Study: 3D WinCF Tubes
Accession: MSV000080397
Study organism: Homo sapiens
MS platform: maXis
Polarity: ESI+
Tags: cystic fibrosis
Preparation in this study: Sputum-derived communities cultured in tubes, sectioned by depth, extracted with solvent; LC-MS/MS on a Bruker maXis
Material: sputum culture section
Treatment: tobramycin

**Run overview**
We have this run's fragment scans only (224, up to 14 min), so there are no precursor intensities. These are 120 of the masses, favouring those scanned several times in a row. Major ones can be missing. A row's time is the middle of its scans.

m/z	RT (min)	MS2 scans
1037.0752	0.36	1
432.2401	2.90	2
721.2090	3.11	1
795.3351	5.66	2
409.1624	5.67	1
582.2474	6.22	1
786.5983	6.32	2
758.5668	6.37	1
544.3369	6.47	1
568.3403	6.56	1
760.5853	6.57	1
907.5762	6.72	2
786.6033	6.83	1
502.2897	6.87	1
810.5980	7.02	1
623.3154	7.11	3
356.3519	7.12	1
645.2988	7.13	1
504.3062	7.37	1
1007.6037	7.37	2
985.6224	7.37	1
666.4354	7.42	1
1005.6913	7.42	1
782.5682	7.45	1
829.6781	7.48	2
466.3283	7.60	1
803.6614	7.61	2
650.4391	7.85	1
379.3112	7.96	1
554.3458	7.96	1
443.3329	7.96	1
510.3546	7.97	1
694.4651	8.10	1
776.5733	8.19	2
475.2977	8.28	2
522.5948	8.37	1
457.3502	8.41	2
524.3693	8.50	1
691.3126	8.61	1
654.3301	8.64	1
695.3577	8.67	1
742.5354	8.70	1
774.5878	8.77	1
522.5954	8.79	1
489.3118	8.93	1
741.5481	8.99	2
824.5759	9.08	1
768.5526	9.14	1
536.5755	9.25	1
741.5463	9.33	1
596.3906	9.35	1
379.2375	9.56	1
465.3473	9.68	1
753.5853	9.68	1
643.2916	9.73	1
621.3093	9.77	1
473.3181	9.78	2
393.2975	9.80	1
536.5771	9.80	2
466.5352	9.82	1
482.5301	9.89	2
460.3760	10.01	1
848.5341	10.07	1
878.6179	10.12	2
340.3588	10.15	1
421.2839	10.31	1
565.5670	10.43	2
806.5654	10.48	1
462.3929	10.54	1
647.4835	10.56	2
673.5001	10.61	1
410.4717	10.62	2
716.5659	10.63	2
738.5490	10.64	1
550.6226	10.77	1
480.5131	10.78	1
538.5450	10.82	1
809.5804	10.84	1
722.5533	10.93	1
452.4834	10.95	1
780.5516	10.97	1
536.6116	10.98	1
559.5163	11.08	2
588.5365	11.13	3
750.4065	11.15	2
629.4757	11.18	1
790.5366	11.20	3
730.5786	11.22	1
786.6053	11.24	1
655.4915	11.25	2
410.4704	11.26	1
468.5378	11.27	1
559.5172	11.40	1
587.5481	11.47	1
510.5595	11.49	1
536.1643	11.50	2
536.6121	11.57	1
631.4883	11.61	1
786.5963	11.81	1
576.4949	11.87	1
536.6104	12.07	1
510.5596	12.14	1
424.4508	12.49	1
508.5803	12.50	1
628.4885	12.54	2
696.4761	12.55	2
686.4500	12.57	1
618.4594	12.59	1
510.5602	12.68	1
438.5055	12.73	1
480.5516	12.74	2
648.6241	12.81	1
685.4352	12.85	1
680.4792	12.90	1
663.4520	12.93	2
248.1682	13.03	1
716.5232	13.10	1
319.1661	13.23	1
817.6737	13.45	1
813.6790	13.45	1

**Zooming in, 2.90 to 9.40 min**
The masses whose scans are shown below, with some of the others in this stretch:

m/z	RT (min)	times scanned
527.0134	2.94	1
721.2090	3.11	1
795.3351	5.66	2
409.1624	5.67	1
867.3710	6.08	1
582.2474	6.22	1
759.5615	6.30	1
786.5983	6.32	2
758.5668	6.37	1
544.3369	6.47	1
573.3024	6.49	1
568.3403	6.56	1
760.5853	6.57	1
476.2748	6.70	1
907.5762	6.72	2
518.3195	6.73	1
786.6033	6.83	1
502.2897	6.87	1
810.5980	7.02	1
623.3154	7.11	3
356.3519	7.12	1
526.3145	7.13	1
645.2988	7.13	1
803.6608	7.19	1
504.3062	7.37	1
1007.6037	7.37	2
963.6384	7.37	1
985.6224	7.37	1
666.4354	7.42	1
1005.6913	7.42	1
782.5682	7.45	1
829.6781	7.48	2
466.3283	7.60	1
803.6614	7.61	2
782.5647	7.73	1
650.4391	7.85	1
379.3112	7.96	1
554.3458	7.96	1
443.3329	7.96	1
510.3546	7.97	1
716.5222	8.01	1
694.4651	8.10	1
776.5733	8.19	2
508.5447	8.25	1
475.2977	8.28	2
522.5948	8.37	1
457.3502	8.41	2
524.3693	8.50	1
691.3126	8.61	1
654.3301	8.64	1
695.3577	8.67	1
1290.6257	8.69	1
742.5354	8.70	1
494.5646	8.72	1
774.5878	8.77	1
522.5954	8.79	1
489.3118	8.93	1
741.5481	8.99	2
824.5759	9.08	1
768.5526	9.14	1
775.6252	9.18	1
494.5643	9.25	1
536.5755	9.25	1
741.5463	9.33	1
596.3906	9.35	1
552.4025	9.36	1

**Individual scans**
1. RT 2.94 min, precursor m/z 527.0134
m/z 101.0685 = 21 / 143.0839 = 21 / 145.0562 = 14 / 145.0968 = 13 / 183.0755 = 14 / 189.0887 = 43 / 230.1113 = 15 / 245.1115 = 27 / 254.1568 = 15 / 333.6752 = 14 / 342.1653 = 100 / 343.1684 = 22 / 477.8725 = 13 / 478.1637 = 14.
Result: No formula scored well. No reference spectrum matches.

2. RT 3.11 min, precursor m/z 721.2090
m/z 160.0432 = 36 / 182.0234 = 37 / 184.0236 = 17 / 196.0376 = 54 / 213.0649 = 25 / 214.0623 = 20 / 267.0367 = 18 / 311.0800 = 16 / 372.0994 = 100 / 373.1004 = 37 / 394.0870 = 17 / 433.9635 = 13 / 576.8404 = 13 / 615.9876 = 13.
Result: Best ion formula, uncertain: C32H38N6NaO8S2+. Estimated probability 0.75. Class: Peptidomimetics.

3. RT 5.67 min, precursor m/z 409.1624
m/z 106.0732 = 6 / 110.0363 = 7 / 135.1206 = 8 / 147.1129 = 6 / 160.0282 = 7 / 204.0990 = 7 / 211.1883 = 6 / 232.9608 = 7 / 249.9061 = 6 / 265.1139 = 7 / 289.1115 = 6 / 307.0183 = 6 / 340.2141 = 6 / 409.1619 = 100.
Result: Best ion formula, uncertain: C22H26NaO6+. This scan alone may not settle the call.

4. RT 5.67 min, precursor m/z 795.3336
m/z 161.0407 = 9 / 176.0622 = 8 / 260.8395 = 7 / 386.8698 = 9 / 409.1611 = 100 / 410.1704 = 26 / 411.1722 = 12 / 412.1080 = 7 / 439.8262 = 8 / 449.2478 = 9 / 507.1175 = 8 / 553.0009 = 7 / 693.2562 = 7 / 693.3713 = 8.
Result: C44H52NaO12+; most likely C22H26O6 as [2M+Na]+. No structure assigned. Another ion of the same compound would help confirm this. Estimated probability 0.71.
Annotated peaks:
- 161.0407 C4H10NaO5+

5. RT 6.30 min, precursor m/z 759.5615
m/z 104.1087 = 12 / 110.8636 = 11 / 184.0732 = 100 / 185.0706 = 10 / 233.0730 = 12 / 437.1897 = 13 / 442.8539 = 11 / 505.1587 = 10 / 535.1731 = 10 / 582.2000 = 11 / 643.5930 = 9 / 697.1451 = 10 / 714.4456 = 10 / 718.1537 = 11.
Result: Best ion formula, uncertain: C41H80N2O8P+.

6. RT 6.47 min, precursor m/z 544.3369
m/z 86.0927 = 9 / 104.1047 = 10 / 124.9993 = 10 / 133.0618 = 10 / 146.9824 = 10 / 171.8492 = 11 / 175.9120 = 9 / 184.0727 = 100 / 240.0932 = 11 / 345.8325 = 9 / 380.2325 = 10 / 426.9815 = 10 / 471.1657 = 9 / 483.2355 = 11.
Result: A weak lead: LPC 20:4, C28H50NO7P, [M+H]+. Estimated probability 0.65.
Annotated peaks:
- 124.9993 C2H6O4P+
- 146.9824 C4H4O4P+
- 380.2325 C21H35NO3P+ (C7H16O4 lost)

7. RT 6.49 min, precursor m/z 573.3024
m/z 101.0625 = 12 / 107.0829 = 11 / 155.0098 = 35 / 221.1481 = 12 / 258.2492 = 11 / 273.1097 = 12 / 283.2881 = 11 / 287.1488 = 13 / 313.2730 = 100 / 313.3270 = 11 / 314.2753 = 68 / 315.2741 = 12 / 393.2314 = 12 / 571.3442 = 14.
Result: Likely the lipid LPI 16:0 (C25H49O12P, [M+H]+).

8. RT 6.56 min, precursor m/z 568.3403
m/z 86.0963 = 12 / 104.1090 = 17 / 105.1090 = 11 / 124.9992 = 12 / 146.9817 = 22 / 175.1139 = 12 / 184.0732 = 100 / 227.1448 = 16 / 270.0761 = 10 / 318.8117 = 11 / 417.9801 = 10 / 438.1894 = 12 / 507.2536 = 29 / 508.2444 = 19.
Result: A weak lead: LPC 22:6, C30H50NO7P, [M+H]+.

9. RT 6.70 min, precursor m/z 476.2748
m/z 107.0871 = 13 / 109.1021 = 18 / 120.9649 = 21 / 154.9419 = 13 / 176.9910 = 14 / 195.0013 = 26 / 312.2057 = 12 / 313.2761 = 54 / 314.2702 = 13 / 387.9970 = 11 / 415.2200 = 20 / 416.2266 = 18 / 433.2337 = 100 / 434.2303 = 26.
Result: A weak lead: LPE 16:0, C21H44NO7P, [M+Na]+. Estimated probability 0.62.
Annotated peaks:
- 109.1021 C8H13+
- 176.9910 C3H7NaO5P+
- 195.0013 C3H9NaO6P+
- 314.2702 C18H36NO3+ (C3H8NaO4P lost)
- 415.2200 C19H37NaO6P+ (C2H7NO lost)
- 433.2337 C19H39NaO7P+ (C2H5N lost)

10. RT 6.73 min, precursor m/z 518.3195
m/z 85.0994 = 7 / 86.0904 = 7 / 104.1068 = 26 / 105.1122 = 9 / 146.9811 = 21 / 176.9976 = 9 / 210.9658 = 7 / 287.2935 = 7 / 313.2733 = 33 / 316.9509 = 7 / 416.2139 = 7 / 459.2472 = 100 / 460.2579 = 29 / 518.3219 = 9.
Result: A weak lead: LPC 16:0, C24H50NO7P, [M+Na]+. Estimated probability 0.65.
Annotated peaks:
- 104.1068 C5H14NO+
- 146.9811 C2H5NaO4P+
- 287.2935 C18H39O2+
- 313.2733 C19H37O3+
- 416.2139 C18H36NNaO6P+ (C6H14O lost)
- 459.2472 C21H41NaO7P+ (C3H9N lost)
- 518.3219 C24H50NNaO7P+ precursor

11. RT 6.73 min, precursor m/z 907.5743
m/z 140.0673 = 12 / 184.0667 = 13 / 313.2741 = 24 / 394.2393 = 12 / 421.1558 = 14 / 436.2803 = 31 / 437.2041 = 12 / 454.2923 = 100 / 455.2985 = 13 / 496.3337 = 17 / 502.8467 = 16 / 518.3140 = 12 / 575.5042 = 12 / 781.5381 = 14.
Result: Elutes with scan 9, and the two masses fit one molecule, C21H44NO7P, as [M+Na]+ there and [2M+H]+ here. The ion is then C42H89N2O14P2+.

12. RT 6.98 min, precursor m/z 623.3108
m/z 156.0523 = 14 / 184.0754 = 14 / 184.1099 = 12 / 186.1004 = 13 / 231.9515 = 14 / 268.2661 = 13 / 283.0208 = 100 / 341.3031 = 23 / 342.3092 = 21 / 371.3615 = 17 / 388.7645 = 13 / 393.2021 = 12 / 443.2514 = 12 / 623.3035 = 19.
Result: Best ion formula, uncertain: C27H53NaO12P+. This scan alone may not settle the call. Estimated probability 0.70.
Annotated peaks:
- 341.3031 C21H41O3+
- 443.2514 C21H41NaO6P+ (C6H12O6 lost)

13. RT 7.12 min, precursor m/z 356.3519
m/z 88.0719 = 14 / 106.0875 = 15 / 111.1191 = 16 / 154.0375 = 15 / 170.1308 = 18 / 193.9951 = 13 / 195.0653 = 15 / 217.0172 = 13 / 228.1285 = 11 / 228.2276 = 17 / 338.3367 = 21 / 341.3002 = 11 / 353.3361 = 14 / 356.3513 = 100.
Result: Best ion formula, uncertain: C22H46NO2+. Much of the strong signal is not assigned to this ion.

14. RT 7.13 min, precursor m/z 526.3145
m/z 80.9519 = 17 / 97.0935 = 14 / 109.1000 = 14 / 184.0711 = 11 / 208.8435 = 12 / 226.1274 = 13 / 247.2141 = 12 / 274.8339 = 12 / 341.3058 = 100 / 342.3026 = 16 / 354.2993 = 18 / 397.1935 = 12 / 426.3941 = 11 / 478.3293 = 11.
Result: A weak lead: LPS 18:0, C24H48NO9P, [M+H]+. Estimated probability 0.58.
Annotated peaks:
- 109.1000 C8H13+
- 226.1274 C8H20NO6+
- 341.3058 C21H41O3+ (C3H8NO6P lost)
- 354.2993 C21H40NO3+ (C3H9O6P lost)

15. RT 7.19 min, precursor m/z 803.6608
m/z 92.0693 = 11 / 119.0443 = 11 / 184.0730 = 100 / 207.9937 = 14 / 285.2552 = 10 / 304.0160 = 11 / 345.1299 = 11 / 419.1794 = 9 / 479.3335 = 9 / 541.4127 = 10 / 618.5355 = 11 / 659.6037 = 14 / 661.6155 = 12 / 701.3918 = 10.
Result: Best ion formula, uncertain: C45H92N2O7P+.
Annotated peaks:
- 92.0693 C3H10NO2+
- 119.0443 C3H7N2O3+

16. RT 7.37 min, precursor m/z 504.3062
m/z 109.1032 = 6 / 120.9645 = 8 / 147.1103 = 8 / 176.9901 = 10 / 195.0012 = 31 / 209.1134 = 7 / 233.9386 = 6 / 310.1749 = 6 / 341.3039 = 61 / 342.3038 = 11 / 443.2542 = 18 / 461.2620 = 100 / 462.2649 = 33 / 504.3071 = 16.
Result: A weak lead: LPE 18:0, C23H48NO7P, [M+Na]+. Estimated probability 0.61.
Annotated peaks:
- 195.0012 C3H9NaO6P+
- 209.1134 C10H18NaO3+
- 310.1749 C13H29NO5P+ (C10H19NaO2 lost)
- 341.3039 C21H41O3+ (C2H7NNaO4P lost)
- 443.2542 C21H41NaO6P+ (C2H7NO lost)
- 461.2620 C21H43NaO7P+ (C2H5N lost)
- 504.3071 C23H48NNaO7P+ precursor

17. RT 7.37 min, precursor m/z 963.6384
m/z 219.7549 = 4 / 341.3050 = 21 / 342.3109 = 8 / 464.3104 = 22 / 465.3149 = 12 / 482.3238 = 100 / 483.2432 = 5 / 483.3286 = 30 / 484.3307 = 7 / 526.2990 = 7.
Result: Elutes with scan 16, and together they fit one molecule, C23H48NO7P, as [M+Na]+ there and [2M+H]+ here. So this ion is probably C46H97N2O14P2+.

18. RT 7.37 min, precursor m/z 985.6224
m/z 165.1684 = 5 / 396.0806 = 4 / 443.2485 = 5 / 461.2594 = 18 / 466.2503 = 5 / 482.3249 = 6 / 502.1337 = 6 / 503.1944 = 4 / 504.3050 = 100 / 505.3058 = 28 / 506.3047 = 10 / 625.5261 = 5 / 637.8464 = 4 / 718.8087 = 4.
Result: Comes out with scan 16, and the two masses fit one molecule, C23H48NO7P, as [M+Na]+ there and [2M+Na]+ here. Likely the lipid LPE 18:0 (C23H48NO7P, [2M+Na]+). Another ion of the same compound would help confirm this. Estimated probability 0.72.

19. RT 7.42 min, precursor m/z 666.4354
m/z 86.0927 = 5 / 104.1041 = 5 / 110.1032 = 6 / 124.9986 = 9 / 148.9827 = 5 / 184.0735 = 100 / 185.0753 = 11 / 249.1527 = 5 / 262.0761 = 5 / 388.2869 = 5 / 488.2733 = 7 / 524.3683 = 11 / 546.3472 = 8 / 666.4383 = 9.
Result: C33H65NO10P+; most likely C33H64NO10P as [M+H]+. No structure assigned. Estimated probability 0.75. Class: Glycerophospholipids.
Annotated peaks:
- 124.9986 C2H6O4P+
- 524.3683 C26H55NO7P+ (C7H10O3 lost)
- 666.4383 C33H65NO10P+ precursor

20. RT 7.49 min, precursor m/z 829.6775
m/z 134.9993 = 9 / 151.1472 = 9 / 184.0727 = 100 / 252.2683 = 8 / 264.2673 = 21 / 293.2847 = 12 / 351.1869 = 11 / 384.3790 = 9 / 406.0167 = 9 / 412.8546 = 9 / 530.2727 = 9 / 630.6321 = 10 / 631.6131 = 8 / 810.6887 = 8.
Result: Best ion formula, uncertain: C47H94N2O7P+.
Annotated peaks:
- 151.1472 C11H19+
- 252.2683 C17H34N+
- 264.2673 C18H34N+
- 293.2847 C20H37O+
- 384.3790 C24H50NO2+

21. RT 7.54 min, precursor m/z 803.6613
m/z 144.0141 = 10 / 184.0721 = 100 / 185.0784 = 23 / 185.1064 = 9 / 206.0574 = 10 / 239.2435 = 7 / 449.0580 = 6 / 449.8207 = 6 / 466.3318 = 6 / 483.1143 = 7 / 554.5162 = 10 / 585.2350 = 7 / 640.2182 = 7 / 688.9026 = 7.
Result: Ion formula C45H92N2O7P+; adduct and structure open. This scan alone may not settle the call. Estimated probability 0.95.
Annotated peaks:
- 185.1064 C12H13N2+
- 206.0574 C7H13NO4P+

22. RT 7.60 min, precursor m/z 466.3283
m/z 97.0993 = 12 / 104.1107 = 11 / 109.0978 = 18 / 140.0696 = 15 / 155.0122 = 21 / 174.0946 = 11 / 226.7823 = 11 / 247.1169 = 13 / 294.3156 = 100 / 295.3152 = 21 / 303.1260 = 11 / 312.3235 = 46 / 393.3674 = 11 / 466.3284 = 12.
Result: Likely the lipid LPE O-18:1 (C23H48NO6P, [M+H]+). Estimated probability 0.75.
Annotated peaks:
- 140.0696 C7H10NO2+
- 294.3156 C20H40N+ (C3H9O6P lost)
- 312.3235 C20H42NO+ (C3H7O5P lost)

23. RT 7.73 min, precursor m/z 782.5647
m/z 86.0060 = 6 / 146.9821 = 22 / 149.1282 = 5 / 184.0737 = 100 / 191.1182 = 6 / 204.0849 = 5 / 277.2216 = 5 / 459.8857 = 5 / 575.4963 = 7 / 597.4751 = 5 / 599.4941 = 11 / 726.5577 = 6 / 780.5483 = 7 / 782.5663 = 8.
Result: Likely the lipid PC 36:4 (C44H80NO8P, [M+H]+). Estimated probability 0.77.
Annotated peaks:
- 204.0849 C8H14NO5+
- 782.5663 C44H81NO8P+ precursor

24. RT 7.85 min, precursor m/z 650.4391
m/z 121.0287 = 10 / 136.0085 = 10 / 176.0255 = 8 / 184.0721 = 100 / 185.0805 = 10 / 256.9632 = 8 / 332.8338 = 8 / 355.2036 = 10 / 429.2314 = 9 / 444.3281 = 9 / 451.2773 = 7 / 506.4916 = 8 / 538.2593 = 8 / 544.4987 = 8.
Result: Likely the lipid PC 25:1;O (C33H64NO9P, [M+H]+). Estimated probability 0.75.
Annotated peaks:
- 121.0287 C7H5O2+
- 185.0805 C9H13O4+
- 444.3281 C24H46NO6+
- 451.2773 C22H44O7P+ (C11H21NO2 lost)

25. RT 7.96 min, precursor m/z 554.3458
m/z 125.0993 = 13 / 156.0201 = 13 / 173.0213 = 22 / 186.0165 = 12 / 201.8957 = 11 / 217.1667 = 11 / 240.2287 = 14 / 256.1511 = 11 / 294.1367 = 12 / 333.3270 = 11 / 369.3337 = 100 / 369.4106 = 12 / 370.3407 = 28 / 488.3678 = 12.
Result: Best ion formula, uncertain: C26H53NO9P+. Estimated probability 0.61. Class: Glycerophospholipids.
Annotated peaks:
- 369.3337 C23H45O3+ (C3H8NO6P lost)
- 369.4106 C25H53O+ (CNO8P lost)

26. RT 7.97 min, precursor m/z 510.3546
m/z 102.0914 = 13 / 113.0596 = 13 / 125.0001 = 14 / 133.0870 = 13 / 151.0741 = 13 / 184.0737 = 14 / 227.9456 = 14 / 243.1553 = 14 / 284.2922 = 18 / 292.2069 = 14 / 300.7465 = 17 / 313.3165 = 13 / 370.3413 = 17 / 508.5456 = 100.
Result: Ion formula C25H53NO7P+; adduct and structure open. This scan alone may not settle the call.

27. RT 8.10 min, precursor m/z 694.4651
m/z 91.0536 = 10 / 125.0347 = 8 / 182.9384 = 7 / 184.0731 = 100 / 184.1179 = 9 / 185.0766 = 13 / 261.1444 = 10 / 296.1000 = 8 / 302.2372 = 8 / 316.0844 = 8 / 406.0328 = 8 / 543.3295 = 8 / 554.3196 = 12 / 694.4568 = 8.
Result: Best ion formula, uncertain: C35H69NO10P+. Estimated probability 0.63.
Annotated peaks:
- 91.0536 C7H7+
- 125.0347 C3H10O3P+
- 543.3295 C25H52O10P+ (C10H17N lost)
- 694.4568 C35H69NO10P+ precursor
Ranked candidates for C35H69NO10P [M]+:
- 0.15 CCCCCCCCCCCC(=O)OC1C(COP(=O)(O)OCC[N+](C)(C)C)OC(OC)C1OC(=O)CCCCCCCCCCC
- 0.85 something else

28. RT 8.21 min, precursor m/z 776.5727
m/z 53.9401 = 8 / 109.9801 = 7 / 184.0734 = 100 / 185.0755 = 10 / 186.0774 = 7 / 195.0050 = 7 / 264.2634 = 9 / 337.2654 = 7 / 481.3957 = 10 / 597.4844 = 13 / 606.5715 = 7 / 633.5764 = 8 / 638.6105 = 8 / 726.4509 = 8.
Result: C42H83NO9P+; most likely C42H82NO9P as [M+H]+. No structure assigned. Estimated probability 0.76. Class: Glycerophospholipids. This scan alone may not settle the call.
Annotated peaks:
- 195.0050 C5H8O6P+
- 481.3957 C26H58O5P+

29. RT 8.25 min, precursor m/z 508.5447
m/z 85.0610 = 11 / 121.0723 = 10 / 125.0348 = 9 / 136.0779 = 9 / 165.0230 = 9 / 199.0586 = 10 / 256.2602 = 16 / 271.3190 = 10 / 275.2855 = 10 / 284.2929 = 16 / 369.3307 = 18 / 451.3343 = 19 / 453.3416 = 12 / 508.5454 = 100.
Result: Best ion formula, uncertain: C34H70NO+.

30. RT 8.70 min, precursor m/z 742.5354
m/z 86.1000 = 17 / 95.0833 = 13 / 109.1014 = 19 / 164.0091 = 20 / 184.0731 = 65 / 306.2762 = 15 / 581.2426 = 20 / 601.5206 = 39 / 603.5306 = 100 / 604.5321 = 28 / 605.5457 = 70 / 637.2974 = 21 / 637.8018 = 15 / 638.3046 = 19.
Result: Ion formula C41H77NO8P+; adduct and structure open. Estimated probability 0.96. Class: Glycerophospholipids.
Annotated peaks:
- 109.1014 C8H13+
- 164.0091 C4H7NO4P+
- 306.2762 C20H36NO+
- 601.5206 C39H69O4+ (C2H8NO4P lost)
- 603.5306 C39H71O4+ (C2H6NO4P lost)
- 605.5457 C39H73O4+ (C2H4NO4P lost)

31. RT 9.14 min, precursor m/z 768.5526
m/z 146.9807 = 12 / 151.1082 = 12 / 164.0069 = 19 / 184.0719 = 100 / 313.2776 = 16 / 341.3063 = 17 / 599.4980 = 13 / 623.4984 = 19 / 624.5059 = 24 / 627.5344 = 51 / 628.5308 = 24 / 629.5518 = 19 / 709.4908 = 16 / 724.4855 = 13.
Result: Ion formula C43H79NO8P+; adduct and structure open. Estimated probability 0.92. Class: Glycerophospholipids.
Annotated peaks:
- 624.5059 C37H71NO4P+ (C6H8O4 lost)
- 627.5344 C41H71O4+ (C2H8NO4P lost)
- 628.5308 C40H70NO4+ (C3H9O4P lost)
- 629.5518 C41H73O4+ (C2H6NO4P lost)
- 724.4855 C40H71NO8P+ (C3H8 lost)

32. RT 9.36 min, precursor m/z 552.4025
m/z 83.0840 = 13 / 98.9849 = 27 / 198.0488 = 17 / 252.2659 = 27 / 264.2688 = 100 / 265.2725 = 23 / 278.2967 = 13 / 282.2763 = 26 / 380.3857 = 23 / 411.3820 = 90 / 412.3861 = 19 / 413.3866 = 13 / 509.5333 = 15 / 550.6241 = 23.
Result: [M+H]+ of LPE 23:0, C28H58NO7P (rule-based lipid annotation).
Annotated peaks:
- 83.0840 C6H11+
- 98.9849 H4O4P+
- 252.2659 C17H34N+
- 264.2688 C18H34N+
- 282.2763 C18H36NO+
- 380.3857 C25H50NO+ (C3H9O6P lost)
- 411.3820 C26H51O3+ (C2H8NO4P lost)

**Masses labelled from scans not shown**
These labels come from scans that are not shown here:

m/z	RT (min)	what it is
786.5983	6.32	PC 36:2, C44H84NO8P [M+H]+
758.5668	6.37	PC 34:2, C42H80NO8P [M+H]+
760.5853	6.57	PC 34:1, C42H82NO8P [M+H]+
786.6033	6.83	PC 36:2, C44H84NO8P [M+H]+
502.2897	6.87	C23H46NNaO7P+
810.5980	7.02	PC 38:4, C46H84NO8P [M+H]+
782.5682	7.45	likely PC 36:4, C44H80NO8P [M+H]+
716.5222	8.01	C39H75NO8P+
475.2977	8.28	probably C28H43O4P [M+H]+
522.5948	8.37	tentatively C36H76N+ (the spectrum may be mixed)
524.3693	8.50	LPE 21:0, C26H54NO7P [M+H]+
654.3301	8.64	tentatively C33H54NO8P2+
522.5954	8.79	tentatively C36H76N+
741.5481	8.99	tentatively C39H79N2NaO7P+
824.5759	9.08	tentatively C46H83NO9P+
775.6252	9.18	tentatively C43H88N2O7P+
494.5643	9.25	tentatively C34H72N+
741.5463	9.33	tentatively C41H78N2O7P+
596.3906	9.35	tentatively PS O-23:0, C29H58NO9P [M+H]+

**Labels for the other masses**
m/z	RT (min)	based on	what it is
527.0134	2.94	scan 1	unknown
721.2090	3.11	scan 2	tentatively C32H38N6NaO8S2+
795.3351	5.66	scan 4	probably C22H26O6 [2M+Na]+
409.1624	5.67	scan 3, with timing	probably [M+Na]+ of the molecule that gives 795.3351 (C22H26O6)
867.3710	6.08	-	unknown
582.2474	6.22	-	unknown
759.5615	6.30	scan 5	tentatively C41H80N2O8P+
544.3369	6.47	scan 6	tentatively LPC 20:4, C28H50NO7P [M+H]+
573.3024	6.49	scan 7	likely LPI 16:0, C25H49O12P [M+H]+
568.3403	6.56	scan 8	tentatively LPC 22:6, C30H50NO7P [M+H]+
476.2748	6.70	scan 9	tentatively LPE 16:0, C21H44NO7P [M+Na]+
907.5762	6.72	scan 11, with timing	probably [2M+H]+ of the molecule that gives 476.2748 (tentatively LPE 16:0)
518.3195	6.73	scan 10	tentatively LPC 16:0, C24H50NO7P [M+Na]+
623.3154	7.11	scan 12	tentatively C27H53NaO12P+
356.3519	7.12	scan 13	tentatively C22H46NO2+ (the spectrum may be mixed)
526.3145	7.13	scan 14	tentatively LPS 18:0, C24H48NO9P [M+H]+
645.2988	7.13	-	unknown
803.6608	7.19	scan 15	tentatively C45H92N2O7P+
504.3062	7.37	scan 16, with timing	probably [M+Na]+ of the molecule that gives 985.6224 (likely LPE 18:0)
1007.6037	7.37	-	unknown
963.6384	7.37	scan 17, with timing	probably [2M+H]+ of the molecule that gives 985.6224 (likely LPE 18:0)
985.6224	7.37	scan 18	likely LPE 18:0, C23H48NO7P [2M+Na]+
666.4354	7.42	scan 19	probably C33H64NO10P [M+H]+
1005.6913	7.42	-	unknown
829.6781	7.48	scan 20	tentatively C47H94N2O7P+
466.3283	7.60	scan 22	likely LPE O-18:1, C23H48NO6P [M+H]+
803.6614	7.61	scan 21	probably C45H92N2O7P+
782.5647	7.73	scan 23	likely PC 36:4, C44H80NO8P [M+H]+
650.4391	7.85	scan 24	likely PC 25:1;O, C33H64NO9P [M+H]+
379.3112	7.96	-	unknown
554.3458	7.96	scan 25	tentatively C26H53NO9P+
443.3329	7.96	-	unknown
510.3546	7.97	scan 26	probably C25H53NO7P+
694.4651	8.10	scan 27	tentatively C35H69NO10P+
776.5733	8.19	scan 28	probably C42H82NO9P [M+H]+
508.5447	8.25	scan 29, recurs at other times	tentatively C34H70NO+ (perhaps background, or a peak's tail)
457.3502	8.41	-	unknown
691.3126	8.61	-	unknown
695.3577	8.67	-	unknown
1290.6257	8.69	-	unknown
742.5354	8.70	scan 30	C41H77NO8P+
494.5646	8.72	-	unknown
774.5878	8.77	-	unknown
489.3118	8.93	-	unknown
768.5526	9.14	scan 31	C43H79NO8P+
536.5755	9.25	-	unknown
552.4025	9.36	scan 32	LPE 23:0, C28H58NO7P [M+H]+

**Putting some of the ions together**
- At 5.66 min, 2 masses probably come from one molecule, C22H26O6: 795.3351 [2M+Na]+ and 409.1624 [M+Na]+.
- At 6.70 min, 2 masses probably come from one molecule, tentatively LPE 16:0 (C21H44NO7P): 476.2748 [M+Na]+ and 907.5762 [2M+H]+.
- At 7.37 min, 3 masses probably come from one molecule, likely LPE 18:0 (C23H48NO7P): 985.6224 [2M+Na]+, 504.3062 [M+Na]+ and 963.6384 [2M+H]+.